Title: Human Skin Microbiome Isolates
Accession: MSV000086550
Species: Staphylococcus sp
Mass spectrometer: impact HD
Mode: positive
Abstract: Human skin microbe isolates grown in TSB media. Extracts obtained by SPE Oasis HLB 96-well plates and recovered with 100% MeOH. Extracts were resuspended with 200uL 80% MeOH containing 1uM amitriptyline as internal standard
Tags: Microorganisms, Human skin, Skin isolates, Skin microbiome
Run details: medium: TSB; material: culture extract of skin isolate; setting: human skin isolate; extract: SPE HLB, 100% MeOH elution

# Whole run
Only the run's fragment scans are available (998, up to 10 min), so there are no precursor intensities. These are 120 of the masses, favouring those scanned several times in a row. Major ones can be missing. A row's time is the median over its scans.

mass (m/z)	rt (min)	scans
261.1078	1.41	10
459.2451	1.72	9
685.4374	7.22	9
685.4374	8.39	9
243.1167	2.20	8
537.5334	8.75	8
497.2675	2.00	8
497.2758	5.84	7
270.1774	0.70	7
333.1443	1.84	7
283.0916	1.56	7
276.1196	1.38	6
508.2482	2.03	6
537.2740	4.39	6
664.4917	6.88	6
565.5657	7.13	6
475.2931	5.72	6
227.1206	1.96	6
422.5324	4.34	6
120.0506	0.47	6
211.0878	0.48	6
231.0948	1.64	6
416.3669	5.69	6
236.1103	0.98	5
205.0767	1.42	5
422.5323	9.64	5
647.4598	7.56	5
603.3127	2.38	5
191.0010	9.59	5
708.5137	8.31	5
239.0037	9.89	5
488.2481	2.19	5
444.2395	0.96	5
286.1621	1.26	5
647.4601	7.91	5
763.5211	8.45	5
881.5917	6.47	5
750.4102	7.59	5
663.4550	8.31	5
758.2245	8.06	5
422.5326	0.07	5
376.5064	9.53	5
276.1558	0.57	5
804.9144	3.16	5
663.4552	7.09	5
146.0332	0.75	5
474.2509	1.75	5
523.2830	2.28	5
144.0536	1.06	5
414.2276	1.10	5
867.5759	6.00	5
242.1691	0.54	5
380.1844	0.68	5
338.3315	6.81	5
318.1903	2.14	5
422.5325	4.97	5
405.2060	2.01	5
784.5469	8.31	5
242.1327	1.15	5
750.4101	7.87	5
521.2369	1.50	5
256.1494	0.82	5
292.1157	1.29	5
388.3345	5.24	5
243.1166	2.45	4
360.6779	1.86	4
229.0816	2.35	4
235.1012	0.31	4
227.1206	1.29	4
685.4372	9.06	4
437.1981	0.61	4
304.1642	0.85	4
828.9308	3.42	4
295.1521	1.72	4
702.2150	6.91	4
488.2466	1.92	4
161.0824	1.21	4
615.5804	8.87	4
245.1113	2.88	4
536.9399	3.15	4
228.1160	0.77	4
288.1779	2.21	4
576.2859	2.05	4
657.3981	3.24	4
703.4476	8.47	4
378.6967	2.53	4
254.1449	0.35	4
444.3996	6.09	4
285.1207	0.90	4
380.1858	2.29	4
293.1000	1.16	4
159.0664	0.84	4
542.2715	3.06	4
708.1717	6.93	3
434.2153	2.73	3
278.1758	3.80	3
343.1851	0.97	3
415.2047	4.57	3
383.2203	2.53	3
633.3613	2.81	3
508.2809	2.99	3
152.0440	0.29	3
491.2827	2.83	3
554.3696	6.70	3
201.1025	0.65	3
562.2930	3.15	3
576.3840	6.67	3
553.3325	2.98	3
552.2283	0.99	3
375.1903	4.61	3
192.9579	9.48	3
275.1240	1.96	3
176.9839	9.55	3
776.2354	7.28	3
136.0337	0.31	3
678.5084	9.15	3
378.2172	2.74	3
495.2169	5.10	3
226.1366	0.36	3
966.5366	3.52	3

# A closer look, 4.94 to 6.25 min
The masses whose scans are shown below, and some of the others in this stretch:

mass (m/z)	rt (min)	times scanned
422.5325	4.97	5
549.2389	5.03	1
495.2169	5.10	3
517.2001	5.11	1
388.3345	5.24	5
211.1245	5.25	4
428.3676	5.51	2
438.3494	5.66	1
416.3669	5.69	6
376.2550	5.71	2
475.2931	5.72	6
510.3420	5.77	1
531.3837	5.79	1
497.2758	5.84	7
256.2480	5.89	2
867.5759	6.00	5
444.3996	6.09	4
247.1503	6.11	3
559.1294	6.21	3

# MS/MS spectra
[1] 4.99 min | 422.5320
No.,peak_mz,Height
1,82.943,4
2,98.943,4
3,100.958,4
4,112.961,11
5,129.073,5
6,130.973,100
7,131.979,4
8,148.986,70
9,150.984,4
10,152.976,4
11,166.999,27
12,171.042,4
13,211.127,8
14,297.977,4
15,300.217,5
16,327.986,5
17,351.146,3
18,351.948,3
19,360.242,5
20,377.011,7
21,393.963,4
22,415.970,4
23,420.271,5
Likely inorganic or metal-containing ion.

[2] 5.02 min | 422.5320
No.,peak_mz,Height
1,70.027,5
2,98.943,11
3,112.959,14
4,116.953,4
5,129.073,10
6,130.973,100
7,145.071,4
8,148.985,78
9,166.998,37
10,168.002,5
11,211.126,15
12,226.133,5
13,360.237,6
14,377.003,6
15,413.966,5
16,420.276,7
Likely inorganic or metal-containing ion.

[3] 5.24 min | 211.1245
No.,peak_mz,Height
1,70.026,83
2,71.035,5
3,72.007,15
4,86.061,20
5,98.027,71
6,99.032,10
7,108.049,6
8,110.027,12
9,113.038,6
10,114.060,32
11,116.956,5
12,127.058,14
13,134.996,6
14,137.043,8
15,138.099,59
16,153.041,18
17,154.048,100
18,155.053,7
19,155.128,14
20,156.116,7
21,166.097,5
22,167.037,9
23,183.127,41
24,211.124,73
Fragments with one fitting formula: 113.038 C9H5+.

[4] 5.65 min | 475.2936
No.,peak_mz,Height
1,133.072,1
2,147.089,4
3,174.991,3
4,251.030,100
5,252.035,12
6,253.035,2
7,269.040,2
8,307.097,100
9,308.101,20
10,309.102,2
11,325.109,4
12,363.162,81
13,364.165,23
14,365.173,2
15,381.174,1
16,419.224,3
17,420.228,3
Ion formula probably C26H35N8O+. Another ion of the same compound would help confirm this. Much of the strong signal is not assigned to this ion.

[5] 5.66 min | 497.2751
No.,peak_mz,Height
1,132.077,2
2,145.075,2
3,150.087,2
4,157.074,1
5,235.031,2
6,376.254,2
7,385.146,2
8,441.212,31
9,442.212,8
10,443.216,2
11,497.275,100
Ion formula probably C26H34N8NaO+. A better scan would help confirm this.
Peak formulas, by exact mass: m/z 145.075 C7H10N2Na+ | m/z 157.074 C8H10N2Na+ | m/z 441.212 C22H26N8NaO+ (loss of C4H8) | m/z 497.275 C26H34N8NaO+ precursor

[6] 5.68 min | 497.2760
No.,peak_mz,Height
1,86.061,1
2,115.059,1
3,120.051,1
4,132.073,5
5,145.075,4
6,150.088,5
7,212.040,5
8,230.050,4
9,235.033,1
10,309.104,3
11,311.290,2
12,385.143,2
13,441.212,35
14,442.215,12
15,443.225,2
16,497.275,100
Ion formula probably C26H34N8NaO+. A better scan would help confirm this.
Peak formulas, by exact mass: m/z 441.212 C22H26N8NaO+ (loss of C4H8) | m/z 497.275 C26H34N8NaO+ precursor

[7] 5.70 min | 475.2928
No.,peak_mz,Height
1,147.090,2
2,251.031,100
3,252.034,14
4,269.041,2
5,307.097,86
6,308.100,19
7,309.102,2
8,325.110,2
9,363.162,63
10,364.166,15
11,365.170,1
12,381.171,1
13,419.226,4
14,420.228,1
Ion formula probably C26H35N8O+. Another ion of the same compound would help confirm this. Much of the strong signal is not assigned to this ion.

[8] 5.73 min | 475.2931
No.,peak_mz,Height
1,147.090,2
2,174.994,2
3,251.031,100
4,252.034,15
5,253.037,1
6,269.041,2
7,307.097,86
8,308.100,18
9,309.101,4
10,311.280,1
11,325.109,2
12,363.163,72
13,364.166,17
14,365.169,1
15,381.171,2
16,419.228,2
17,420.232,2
Ion formula probably C26H35N8O+. Another ion of the same compound would help confirm this. Much of the strong signal is not assigned to this ion.

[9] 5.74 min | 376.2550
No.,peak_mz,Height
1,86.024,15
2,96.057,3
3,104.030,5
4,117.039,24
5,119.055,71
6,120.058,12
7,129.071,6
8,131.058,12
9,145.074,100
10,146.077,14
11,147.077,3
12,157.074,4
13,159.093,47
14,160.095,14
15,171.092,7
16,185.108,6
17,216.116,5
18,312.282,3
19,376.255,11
Fragments with one fitting formula: 171.092 C11H11N2+, 86.024 C3H4NO2+.

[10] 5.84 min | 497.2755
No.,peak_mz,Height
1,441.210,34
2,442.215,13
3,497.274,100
Ion formula probably C27H37N4O5+. A better scan would help confirm this.

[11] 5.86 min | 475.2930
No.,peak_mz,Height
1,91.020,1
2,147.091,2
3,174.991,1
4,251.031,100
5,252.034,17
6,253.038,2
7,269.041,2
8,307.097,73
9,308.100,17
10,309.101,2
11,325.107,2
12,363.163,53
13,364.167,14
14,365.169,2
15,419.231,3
Ion formula probably C26H35N8O+. Another ion of the same compound would help confirm this. Much of the strong signal is not assigned to this ion.

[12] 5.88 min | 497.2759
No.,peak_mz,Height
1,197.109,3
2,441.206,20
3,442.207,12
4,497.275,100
Ion formula probably C27H37N4O5+. A better scan would help confirm this.

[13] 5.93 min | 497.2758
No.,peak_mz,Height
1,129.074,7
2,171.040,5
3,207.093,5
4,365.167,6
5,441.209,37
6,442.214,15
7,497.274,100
Ion formula probably C27H37N4O5+. A better scan would help confirm this.

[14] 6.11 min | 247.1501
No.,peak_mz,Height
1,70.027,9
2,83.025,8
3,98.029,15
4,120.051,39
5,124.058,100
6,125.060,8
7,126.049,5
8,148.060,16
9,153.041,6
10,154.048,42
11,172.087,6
Not annotated.

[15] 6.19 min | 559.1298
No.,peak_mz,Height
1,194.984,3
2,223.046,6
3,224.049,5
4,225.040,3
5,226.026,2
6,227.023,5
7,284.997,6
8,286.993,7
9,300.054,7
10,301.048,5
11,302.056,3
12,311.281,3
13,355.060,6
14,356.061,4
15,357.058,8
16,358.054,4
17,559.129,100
Ion formula probably C26H25ClN6NaO3S+. A better scan would help confirm this.
Chance of each structure for C26H25ClN6O3S [M+Na]+: 8% N#CCCN(C1CCCC1)S(=O)(=O)c1ccc(Nc2ncc3c(n2)-c2ccc(Cl)cc2NC(=O)C3)cc1 | 3% [C-]#[N+]CCN(C1CCCC1)S(=O)(=O)c1ccc(Nc2ncc3c(n2)-c2ccc(Cl)cc2NC(=O)C3)cc1 | 89% something else
Peak formulas, by exact mass: m/z 223.046 C6H9ClN6Na+ | m/z 358.054 C21H12NO3S+ | m/z 559.129 C26H25ClN6NaO3S+ precursor

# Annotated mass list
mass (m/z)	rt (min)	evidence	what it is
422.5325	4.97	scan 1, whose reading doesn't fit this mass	unassigned
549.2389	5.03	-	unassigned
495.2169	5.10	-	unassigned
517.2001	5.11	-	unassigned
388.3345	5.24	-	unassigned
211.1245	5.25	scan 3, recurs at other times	unassigned (perhaps background, or a peak's tail)
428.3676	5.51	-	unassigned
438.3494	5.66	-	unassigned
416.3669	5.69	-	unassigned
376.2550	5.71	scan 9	unassigned
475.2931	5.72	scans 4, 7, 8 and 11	tentatively C26H35N8O+ (the spectrum may be mixed)
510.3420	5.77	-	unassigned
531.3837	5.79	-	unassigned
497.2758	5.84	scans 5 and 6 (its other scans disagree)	tentatively C26H34N8NaO+
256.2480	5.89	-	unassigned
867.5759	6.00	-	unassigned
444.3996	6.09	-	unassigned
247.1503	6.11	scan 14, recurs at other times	unassigned (perhaps background, or a peak's tail)
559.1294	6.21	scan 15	tentatively C26H25ClN6NaO3S+